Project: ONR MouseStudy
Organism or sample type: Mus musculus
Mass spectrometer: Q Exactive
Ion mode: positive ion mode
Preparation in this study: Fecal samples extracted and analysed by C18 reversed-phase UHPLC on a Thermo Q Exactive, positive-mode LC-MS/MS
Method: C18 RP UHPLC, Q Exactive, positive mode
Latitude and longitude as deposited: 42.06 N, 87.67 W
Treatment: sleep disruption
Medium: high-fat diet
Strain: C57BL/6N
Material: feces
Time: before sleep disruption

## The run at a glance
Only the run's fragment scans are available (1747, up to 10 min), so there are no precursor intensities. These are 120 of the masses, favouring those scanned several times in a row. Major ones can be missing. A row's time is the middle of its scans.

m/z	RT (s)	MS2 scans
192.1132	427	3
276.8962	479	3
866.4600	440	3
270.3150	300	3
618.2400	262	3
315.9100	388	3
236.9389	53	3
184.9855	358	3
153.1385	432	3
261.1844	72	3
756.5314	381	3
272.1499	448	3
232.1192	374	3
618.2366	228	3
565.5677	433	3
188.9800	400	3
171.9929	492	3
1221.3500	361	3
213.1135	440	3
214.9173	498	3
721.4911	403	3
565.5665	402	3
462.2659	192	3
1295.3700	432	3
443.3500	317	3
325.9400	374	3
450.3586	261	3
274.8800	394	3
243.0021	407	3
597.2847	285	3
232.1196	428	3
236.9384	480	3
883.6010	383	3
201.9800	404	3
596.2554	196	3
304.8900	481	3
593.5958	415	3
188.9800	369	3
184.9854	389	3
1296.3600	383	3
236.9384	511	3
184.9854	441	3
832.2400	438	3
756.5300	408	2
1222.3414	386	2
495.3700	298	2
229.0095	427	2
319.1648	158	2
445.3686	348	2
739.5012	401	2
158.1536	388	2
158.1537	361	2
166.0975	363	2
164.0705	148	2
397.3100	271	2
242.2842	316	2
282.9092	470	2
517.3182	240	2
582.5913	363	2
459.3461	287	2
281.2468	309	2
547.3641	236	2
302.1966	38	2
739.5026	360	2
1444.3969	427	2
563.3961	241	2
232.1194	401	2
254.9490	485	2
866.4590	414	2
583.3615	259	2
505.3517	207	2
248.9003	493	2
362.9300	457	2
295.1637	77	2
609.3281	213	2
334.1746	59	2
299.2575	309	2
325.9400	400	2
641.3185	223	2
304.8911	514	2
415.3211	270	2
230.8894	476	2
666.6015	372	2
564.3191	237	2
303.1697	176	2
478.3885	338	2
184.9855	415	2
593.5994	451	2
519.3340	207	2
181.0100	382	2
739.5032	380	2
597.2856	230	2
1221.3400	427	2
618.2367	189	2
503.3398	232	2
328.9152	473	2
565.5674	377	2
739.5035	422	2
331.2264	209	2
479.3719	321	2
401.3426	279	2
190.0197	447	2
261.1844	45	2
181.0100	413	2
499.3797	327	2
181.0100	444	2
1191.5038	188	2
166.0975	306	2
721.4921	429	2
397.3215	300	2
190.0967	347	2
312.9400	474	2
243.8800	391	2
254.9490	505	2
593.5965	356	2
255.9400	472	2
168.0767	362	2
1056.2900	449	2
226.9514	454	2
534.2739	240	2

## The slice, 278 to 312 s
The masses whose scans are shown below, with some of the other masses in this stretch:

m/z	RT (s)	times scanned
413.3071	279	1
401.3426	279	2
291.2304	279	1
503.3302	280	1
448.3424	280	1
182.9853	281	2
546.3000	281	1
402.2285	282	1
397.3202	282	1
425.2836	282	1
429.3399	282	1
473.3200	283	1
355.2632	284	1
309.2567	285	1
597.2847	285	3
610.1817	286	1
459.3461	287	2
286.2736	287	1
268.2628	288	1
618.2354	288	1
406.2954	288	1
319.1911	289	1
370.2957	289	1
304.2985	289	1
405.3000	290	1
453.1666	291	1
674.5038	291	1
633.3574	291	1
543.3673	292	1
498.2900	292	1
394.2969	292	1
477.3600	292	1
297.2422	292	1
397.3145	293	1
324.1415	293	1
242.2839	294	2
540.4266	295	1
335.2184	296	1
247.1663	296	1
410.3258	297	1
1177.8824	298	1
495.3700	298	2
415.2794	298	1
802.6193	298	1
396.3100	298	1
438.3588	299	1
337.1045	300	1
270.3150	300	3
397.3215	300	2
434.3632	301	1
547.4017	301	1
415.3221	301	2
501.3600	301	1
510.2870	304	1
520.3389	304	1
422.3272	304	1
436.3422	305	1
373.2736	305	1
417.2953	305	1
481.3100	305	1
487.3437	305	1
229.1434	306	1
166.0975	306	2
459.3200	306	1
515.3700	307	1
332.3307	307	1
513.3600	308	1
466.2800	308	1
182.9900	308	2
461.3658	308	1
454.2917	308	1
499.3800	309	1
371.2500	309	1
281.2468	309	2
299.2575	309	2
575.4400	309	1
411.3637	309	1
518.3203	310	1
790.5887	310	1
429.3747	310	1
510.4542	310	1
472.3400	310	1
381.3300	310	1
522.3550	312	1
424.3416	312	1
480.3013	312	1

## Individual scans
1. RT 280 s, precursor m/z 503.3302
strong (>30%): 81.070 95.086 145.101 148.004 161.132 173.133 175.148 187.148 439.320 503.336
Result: Low-mass fragments fit 173.133 C13H17+, 161.132 C12H17+, 145.101 C11H13+, 95.086 C7H11+, 81.070 C6H9+.

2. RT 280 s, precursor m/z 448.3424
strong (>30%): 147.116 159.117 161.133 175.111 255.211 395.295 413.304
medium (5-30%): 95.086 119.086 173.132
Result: Tentative composition C27H46NO4+. Estimated probability 0.87. Likely class: Steroids and steroid derivatives.
Assigned peaks: 95.086: C7H11+ | 119.086: C9H11+ | 147.116: C11H15+ | 159.117: C12H15+ | 161.133: C12H17+ | 173.132: C13H17+ | 175.111: C12H15O+ | 255.211: C19H27+ | 395.295: C27H39O2+ | 413.304: C27H41O3+

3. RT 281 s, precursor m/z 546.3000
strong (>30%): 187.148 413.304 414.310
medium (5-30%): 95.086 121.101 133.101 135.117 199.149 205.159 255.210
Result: Low-mass fragments fit 135.117 C10H15+, 133.101 C10H13+, 121.101 C9H13+, 95.086 C7H11+.

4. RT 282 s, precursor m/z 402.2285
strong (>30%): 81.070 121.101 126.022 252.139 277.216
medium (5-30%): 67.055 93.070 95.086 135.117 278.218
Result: Tentatively the lipid FA 18:3;O amide of taurine (C20H35NO5S, [M+H]+). Estimated probability 0.61.
Assigned peaks: 67.055: C5H7+ | 81.070: C6H9+ | 93.070: C7H9+ | 95.086: C7H11+ | 121.101: C9H13+ | 126.022: C2H8NO3S+ | 135.117: C10H15+ | 252.139: C17H18NO+ | 277.216: C18H29O2+

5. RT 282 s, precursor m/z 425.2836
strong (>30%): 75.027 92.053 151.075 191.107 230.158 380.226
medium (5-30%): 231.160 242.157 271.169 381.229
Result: Losses from the precursor: C2H7N to 380.226. Formula candidates: C23H41N2O3S+, score 0.32.

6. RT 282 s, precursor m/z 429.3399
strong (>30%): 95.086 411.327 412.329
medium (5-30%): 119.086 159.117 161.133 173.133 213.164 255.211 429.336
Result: Low-mass fragments fit 173.133 C13H17+, 161.133 C12H17+, 159.117 C12H15+, 119.086 C9H11+, 95.086 C7H11+.

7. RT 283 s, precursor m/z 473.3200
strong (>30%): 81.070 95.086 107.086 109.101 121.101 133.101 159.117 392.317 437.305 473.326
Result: Low-mass fragments fit 159.117 C12H15+, 133.101 C10H13+, 121.101 C9H13+, 109.101 C8H13+, 107.086 C8H11+, 95.086 C7H11+, 81.070 C6H9+.

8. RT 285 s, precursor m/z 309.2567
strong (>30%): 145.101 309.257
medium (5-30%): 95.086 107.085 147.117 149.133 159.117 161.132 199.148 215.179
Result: Tentative composition C23H33+. Estimated probability 0.58.
Assigned peaks: 95.086: C7H11+ | 107.085: C8H11+ | 145.101: C11H13+ | 147.117: C11H15+ | 149.133: C11H17+ | 159.117: C12H15+ | 161.132: C12H17+ | 199.148: C15H19+ | 215.179: C16H23+ | 309.257: precursor

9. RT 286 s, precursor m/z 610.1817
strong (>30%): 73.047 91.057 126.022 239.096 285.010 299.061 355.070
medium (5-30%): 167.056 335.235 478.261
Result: Likely siloxane background ion. Estimated probability 0.95.

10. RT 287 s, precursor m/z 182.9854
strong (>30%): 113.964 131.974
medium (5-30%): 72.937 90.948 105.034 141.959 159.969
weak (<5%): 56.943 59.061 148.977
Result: Likely inorganic or metal-containing ion. Estimated probability 0.80.

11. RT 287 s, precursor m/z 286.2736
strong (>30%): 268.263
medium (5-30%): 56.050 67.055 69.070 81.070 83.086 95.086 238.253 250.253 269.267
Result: C17H36NO2+; most likely C17H35NO2 as [M+H]+. No structure assigned. Estimated probability 0.96. Likely class: Organooxygen compounds.
Assigned peaks: 56.050: C3H6N+ | 67.055: C5H7+ | 69.070: C5H9+ | 81.070: C6H9+ | 83.086: C6H11+ | 95.086: C7H11+ | 238.253: C16H32N+ | 250.253: C17H32N+ | 268.263: C17H34NO+

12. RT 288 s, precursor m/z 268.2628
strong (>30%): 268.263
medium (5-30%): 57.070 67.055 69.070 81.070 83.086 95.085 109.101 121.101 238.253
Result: Comes out with scan 11, and the two masses fit one molecule, C17H35NO2, as [M+H]+ there and [M+H-H2O]+ here. So this ion is probably C17H34NO+.
Assigned peaks: 57.070: C4H9+ | 67.055: C5H7+ | 69.070: C5H9+ | 81.070: C6H9+ | 83.086: C6H11+ | 95.085: C7H11+ | 109.101: C8H13+ | 121.101: C9H13+ | 238.253: C16H32N+ | 268.263: precursor

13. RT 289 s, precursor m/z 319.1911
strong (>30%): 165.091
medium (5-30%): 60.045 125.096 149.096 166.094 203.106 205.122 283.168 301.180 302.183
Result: C19H27O4+; most likely C19H26O4 as [M+H]+. No structure assigned. Estimated probability 0.84.
Ranked candidates for C19H26O4 [M+H]+: Cc1c(C)c2c(c(C)c1O)C=CC(C)(CCCC(C)C(=O)O)O2 (in silico) (12%) | other (88%)
Assigned peaks: 125.096: C8H13O+ | 149.096: C10H13O+ | 165.091: C10H13O2+ | 203.106: C13H15O2+ | 205.122: C13H17O2+ | 283.168: C19H23O2+ | 301.180: C19H25O3+

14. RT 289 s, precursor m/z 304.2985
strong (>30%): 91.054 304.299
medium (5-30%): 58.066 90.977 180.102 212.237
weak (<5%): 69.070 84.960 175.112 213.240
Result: Likely Benzododecinium, CCCCCCCCCCCC[N+](C)(C)Cc1ccccc1 or a close isomer (C21H38N, [M]+). Estimated probability 0.79. Likely class: Benzene and substituted derivatives.
Assigned peaks: 58.066: C3H8N+ | 69.070: C5H9+ | 91.054: C7H7+ | 212.237: C14H30N+ | 304.299: precursor

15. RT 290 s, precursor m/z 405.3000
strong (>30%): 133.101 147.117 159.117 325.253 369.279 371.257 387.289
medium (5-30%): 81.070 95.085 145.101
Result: The ion is C25H41O4+. Estimated probability 1.00. Likely class: Steroids and steroid derivatives.
Assigned peaks: 81.070: C6H9+ | 95.085: C7H11+ | 133.101: C10H13+ | 145.101: C11H13+ | 147.117: C11H15+ | 159.117: C12H15+ | 325.253: C23H33O+ | 369.279: C25H37O2+ | 371.257: C24H35O3+ | 387.289: C25H39O3+

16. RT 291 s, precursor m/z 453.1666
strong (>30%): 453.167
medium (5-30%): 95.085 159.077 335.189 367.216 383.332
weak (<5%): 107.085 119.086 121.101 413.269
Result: Tentative composition C24H30KO6+.

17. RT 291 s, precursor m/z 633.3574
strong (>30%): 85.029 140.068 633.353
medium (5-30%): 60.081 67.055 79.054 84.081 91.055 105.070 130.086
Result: Low-mass fragments fit 105.070 C8H9+, 91.055 C7H7+, 85.029 C4H5O2+, 84.081 C5H10N+, 79.054 C6H7+, 67.055 C5H7+, 60.081 C3H10N+.

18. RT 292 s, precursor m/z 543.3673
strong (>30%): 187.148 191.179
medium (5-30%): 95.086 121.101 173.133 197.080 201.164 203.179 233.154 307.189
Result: C33H51O6+; most likely C33H50O6 as [M+H]+. No structure assigned. Estimated probability 0.91. Likely class: Prenol lipids.
Assigned peaks: 95.086: C7H11+ | 121.101: C9H13+ | 173.133: C13H17+ | 187.148: C14H19+ | 191.179: C14H23+ | 197.080: C10H13O4+ | 201.164: C15H21+ | 203.179: C15H23+ | 233.154: C15H21O2+ | 307.189: C18H27O4+

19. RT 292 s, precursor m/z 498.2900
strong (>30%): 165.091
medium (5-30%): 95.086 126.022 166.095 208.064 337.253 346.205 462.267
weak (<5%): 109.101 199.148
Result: C26H44NO6S+; most likely C26H43NO6S as [M+H]+. No structure assigned. Estimated probability 0.84. Likely class: Prenol lipids.
Ranked candidates for C26H43NO6S [M+H]+: Cc1c(C)c2c(c(C)c1O)CCC(C)(CCCC(C)CCCC(C)C(=O)NCCS(=O)(=O)O)O2 (in silico) (15%) | other (85%)
Assigned peaks: 95.086: C7H11+ | 109.101: C8H13+ | 126.022: C2H8NO3S+ | 165.091: C10H13O2+ | 199.148: C15H19+ | 208.064: C7H14NO4S+ | 337.253: C24H33O+ | 346.205: C17H32NO4S+ | 462.267: C26H40NO4S+

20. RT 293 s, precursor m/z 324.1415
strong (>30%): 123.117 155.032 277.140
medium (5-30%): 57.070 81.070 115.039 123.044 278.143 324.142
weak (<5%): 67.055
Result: C14H23NNaO6+; most likely C14H23NO6 as [M+Na]+. No structure assigned. Estimated probability 0.95. Likely class: Fatty Acyls.
Assigned peaks: 57.070: C4H9+ | 67.055: C5H7+ | 81.070: C6H9+ | 115.039: C5H7O3+ | 123.044: C7H7O2+ | 123.117: C9H15+ | 155.032: C5H8NaO4+ | 324.142: precursor

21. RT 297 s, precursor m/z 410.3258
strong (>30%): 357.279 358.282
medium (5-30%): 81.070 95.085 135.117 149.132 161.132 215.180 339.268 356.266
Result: Level 2: Deoxycholic acid | C24H40O4 | [M+NH4]+ | C12CCC3CC(O)CCC3(C)C1CC(O)C1(C)C(C(C)CCC(=O)O)CCC21 The spectrum does not separate it from ChenoDeoxyCholic acid (CC(CCC(=O)O)C1CCC2C3C(O)CC4CC(O)CCC4(C)C3CCC12C). Class: Lipids and lipid-like molecules > Steroids and steroid derivatives.
Assigned peaks: 81.070: C6H9+ | 95.085: C7H11+ | 135.117: C10H15+ | 149.132: C11H17+ | 161.132: C12H17+ | 215.180: C16H23+ | 339.268: C24H35O+ | 357.279: C24H37O2+

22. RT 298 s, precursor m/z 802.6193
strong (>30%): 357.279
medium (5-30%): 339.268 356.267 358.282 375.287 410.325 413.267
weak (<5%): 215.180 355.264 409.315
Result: Elutes with scan 21, and the two masses fit one molecule, C24H40O4, as [M+NH4]+ there and [2M+NH4]+ here. That would make the ion C48H84NO8+.
Assigned peaks: 215.180: C16H23+ | 339.268: C24H35O+ | 355.264: C24H35O2+ | 357.279: C24H37O2+ | 375.287: C24H39O3+ | 410.325: C24H44NO4+ | 413.267: C26H37O4+

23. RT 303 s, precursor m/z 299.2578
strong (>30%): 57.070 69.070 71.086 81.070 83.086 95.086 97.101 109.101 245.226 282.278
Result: C18H35O3+; most likely C18H34O3 as [M+H]+. No structure assigned. Estimated probability 0.83. Likely class: Fatty Acyls.
Ranked candidates for C18H34O3 [M+H]+: 9-Oxooctadecanoic acid, CCCCCCCCCC(=O)CCCCCCCC(=O)O (46%) | 10-Oxooctadecanoic acid, CCCCCCCCC(=O)CCCCCCCCC(=O)O (5%) | FA 18:1+1O, CCCCCCCCC1OC1CCCCCCCC(=O)O (4%) | other (45%)
Assigned peaks: 57.070: C4H9+ | 69.070: C5H9+ | 71.086: C5H11+ | 81.070: C6H9+ | 83.086: C6H11+ | 95.086: C7H11+ | 97.101: C7H13+ | 109.101: C8H13+ | 245.226: C18H29+

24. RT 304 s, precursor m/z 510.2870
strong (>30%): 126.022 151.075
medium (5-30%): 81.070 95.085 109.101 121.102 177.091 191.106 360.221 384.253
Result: Tentative composition C27H44NO6S+. Estimated probability 0.58.
Assigned peaks: 81.070: C6H9+ | 95.085: C7H11+ | 109.101: C8H13+ | 121.102: C9H13+ | 126.022: C2H8NO3S+ | 151.075: C9H11O2+ | 177.091: C11H13O2+ | 191.106: C12H15O2+ | 360.221: C18H34NO4S+ | 384.253: C24H34NO3+

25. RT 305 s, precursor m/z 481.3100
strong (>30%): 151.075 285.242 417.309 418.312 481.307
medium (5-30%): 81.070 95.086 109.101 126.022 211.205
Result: Low-mass fragments fit 109.101 C8H13+, 95.086 C7H11+, 81.070 C6H9+. Formula candidates: C26H45N2O4S+, score 0.40.

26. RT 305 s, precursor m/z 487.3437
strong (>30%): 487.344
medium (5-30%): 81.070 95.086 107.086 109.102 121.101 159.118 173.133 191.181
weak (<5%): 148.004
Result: Tentative composition C30H47O5+. Estimated probability 0.80.
Assigned peaks: 81.070: C6H9+ | 95.086: C7H11+ | 107.086: C8H11+ | 109.102: C8H13+ | 121.101: C9H13+ | 159.118: C12H15+ | 173.133: C13H17+ | 487.344: precursor

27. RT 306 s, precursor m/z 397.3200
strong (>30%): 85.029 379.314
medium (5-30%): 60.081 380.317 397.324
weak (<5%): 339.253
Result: Low-mass fragments fit 85.029 C4H5O2+, 60.081 C3H10N+.

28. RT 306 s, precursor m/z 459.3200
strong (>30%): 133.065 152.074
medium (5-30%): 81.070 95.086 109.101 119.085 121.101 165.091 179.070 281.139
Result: Low-mass fragments fit 121.101 C9H13+, 119.085 C9H11+, 109.101 C8H13+, 95.086 C7H11+, 81.070 C6H9+.

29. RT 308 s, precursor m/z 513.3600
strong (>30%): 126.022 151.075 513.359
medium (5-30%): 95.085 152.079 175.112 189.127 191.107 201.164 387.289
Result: Low-mass fragments fit 95.085 C7H11+.

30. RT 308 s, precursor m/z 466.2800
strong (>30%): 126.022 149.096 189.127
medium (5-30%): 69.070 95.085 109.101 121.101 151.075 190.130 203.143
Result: Tentative composition C25H40NO7+. Estimated probability 0.54.
Assigned peaks: 69.070: C5H9+ | 95.085: C7H11+ | 109.101: C8H13+ | 121.101: C9H13+ | 149.096: C10H13O+ | 151.075: C9H11O2+ | 189.127: C13H17O+ | 203.143: C14H19O+

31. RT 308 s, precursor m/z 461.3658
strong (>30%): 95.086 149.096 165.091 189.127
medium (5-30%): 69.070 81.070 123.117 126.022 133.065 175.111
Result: Low-mass fragments fit 123.117 C9H15+, 95.086 C7H11+, 81.070 C6H9+, 69.070 C5H9+. Formula candidates: C26H53O4S+, score 0.45.

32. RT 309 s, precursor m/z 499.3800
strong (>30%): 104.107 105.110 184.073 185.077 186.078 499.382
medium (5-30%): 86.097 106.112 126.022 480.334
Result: Low-mass fragments fit 104.107 C5H14NO+, 86.097 C5H12N+.

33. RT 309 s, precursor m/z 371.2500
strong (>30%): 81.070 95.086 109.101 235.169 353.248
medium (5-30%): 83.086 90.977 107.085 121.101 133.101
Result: Low-mass fragments fit 133.101 C10H13+, 121.101 C9H13+, 109.101 C8H13+, 107.085 C8H11+, 95.086 C7H11+, 83.086 C6H11+, 81.070 C6H9+.

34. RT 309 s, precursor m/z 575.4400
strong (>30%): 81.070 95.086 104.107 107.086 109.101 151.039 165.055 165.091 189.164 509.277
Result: Low-mass fragments fit 109.101 C8H13+, 107.086 C8H11+, 104.107 C5H14NO+, 95.086 C7H11+, 81.070 C6H9+.

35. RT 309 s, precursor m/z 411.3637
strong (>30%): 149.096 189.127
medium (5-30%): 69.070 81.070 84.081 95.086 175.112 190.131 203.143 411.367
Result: [M+H]+ of C29H46O; a weak lead is CC(C)=CCCC(C)CCCC(C)=CCCC1(C)CCc2cc(C)c(C)c(C)c2O1 or something close to it. Estimated probability 0.51. Likely class: Prenol lipids.
Ranked candidates: CC(C)=CCCC(C)CCCC(C)=CCCC1(C)CCc2cc(C)c(C)c(C)c2O1 as [M+H]+ (9%) | CC(C)=CCCC(C)CCCC(C)CCCC1(C)CCc2c(C)c(O)c(C)c(C)c2O1 as [M+H-H2O]+ (6%) | CC(C)=CCCC(C)CCCC(C)=CCCC1(C)CCc2c(C)cc(C)c(C)c2O1 as [M+H]+ (in silico) (3%) | other (82%)
Assigned peaks: 69.070: C5H9+ | 81.070: C6H9+ | 95.086: C7H11+ | 149.096: C10H13O+ | 175.112: C12H15O+ | 189.127: C13H17O+ | 203.143: C14H19O+ | 411.367: precursor

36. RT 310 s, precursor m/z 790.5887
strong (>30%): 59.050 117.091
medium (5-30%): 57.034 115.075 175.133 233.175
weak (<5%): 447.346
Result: Likely CC(O)COC(C)COC(C)COC(C)COC(C)COC(C)COC(C)COC(C)COC(C)COC(C)COC(C)COC(C)COC(C)CO (C39H80O14, [M+NH4]+). Estimated probability 0.77. Likely class: Organooxygen compounds.
Ranked candidates for C39H80O14 [M+NH4]+: CC(O)COC(C)COC(C)COC(C)COC(C)COC(C)COC(C)COC(C)COC(C)COC(C)COC(C)COC(C)COC(C)CO (77%) | other (23%)
Assigned peaks: 57.034: C3H5O+ | 59.050: C3H7O+ | 115.075: C6H11O2+ | 117.091: C6H13O2+ | 175.133: C9H19O3+ | 233.175: C12H25O4+

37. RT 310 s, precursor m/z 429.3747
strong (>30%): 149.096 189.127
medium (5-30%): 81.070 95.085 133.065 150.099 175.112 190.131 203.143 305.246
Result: Formula candidates: C29H49O2+, score 0.74. Assuming C29H49O2+: assigned ions: 305.246 C20H33O2+, 203.143 C14H19O+, 189.127 C13H17O+, 175.112 C12H15O+, 149.096 C10H13O+, 133.065 C9H9O+, 95.085 C7H11+, 81.070 C6H9+. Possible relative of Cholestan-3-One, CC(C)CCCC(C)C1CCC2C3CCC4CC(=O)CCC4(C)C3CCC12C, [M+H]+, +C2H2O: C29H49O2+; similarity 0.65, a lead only.

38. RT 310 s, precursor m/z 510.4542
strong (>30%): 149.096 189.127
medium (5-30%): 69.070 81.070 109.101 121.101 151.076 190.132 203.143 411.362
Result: Low-mass fragments fit 121.101 C9H13+, 109.101 C8H13+, 81.070 C6H9+, 69.070 C5H9+. Formula candidates: C31H60NO4+, score 0.30.

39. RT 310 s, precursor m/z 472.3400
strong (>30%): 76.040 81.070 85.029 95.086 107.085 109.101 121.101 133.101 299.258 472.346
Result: Low-mass fragments fit 133.101 C10H13+, 121.101 C9H13+, 109.101 C8H13+, 107.085 C8H11+, 95.086 C7H11+, 85.029 C4H5O2+, 81.070 C6H9+, 76.040 C2H6NO2+. Formula candidates: C29H46NO4+, score 0.48.

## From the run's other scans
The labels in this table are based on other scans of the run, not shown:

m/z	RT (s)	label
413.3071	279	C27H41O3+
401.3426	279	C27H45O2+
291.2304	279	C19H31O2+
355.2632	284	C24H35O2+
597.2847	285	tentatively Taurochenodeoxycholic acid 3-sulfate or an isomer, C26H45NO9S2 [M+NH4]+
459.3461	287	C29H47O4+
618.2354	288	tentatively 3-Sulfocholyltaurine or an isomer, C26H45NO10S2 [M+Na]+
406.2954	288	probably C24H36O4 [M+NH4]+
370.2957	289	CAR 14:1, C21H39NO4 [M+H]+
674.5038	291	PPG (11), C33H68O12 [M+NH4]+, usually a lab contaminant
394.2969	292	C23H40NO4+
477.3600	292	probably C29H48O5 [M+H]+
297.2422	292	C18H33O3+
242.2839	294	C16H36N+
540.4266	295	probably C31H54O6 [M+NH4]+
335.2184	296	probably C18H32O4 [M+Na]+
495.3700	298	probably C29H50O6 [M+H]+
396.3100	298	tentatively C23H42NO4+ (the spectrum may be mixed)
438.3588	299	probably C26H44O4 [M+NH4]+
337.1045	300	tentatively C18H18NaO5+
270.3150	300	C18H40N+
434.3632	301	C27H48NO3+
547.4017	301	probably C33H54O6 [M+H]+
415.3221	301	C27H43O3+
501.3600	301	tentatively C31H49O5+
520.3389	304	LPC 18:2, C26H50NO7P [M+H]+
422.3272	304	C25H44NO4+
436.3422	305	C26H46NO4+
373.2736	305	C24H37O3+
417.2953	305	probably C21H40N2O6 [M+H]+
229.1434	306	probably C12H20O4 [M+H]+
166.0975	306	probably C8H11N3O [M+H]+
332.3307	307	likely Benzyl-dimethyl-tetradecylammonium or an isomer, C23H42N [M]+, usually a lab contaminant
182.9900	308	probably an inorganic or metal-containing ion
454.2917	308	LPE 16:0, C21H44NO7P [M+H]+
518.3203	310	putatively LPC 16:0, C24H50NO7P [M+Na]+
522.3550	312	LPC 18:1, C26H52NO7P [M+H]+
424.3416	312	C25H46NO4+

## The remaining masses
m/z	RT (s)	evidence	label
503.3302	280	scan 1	no label
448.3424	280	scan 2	tentatively C27H46NO4+
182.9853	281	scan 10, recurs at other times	probably an inorganic or metal-containing ion (perhaps background, or a peak's tail)
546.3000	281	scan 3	no label
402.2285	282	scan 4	tentatively FA 18:3;O amide of taurine, C20H35NO5S [M+H]+
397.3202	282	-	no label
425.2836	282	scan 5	no label
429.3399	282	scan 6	no label
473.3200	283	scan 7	no label
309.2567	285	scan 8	tentatively C23H33+
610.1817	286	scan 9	probably a siloxane background ion
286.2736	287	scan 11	probably C17H35NO2 [M+H]+
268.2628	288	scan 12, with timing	probably [M+H-H2O]+ of the molecule that gives 286.2736 (C17H35NO2)
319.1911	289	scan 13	probably C19H26O4 [M+H]+
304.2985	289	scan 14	likely Benzododecinium or an isomer, C21H38N [M]+, usually a lab contaminant
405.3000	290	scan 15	C25H41O4+
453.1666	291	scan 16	tentatively C24H30KO6+
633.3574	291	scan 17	no label
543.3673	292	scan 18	probably C33H50O6 [M+H]+
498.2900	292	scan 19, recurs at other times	probably C26H43NO6S [M+H]+ (perhaps background, or a peak's tail)
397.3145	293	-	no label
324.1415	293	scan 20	probably C14H23NO6 [M+Na]+
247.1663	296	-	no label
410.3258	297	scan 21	putatively Deoxycholic acid or an isomer, C24H40O4 [M+NH4]+
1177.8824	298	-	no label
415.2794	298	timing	probably [M+Na]+ of the molecule that gives 410.3258 (putatively Deoxycholic acid or an isomer)
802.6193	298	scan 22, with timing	probably [2M+NH4]+ of the molecule that gives 410.3258 (putatively Deoxycholic acid or an isomer)
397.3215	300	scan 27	no label
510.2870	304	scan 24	tentatively C27H44NO6S+
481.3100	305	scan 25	no label
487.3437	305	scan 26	tentatively C30H47O5+
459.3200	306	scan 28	no label
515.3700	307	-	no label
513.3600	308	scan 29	no label
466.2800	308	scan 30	tentatively C25H40NO7+
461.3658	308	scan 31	no label
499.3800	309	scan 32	no label
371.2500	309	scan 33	no label
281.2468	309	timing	probably [M+H-H2O]+ of the molecule that gives 299.2575 (C18H34O3)
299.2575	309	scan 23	probably C18H34O3 [M+H]+
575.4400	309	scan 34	no label
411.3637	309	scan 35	tentatively CC(C)=CCCC(C)CCCC(C)=CCCC1(C)CCc2cc(C)c(C)c(C)c2O1 or an isomer, C29H46O [M+H]+
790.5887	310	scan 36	likely CC(O)COC(C)COC(C)COC(C)COC(C)COC(C)COC(C)COC(C)COC(C)COC(C)COC(C)COC(C)COC(C)CO, C39H80O14 [M+NH4]+, usually a lab contaminant
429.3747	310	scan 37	no label
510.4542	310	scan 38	no label
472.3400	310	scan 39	no label
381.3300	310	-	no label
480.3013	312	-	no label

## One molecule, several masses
- At 287 s, 2 masses probably come from one molecule, C17H35NO2: 286.2736 [M+H]+ and 268.2628 [M+H-H2O]+.
- At 297 s, 3 masses probably come from one molecule, putatively Deoxycholic acid or an isomer (C24H40O4): 410.3258 [M+NH4]+, 415.2794 [M+Na]+ and 802.6193 [2M+NH4]+.
- At 309 s, 2 masses probably come from one molecule, C18H34O3: 299.2575 [M+H]+ and 281.2468 [M+H-H2O]+.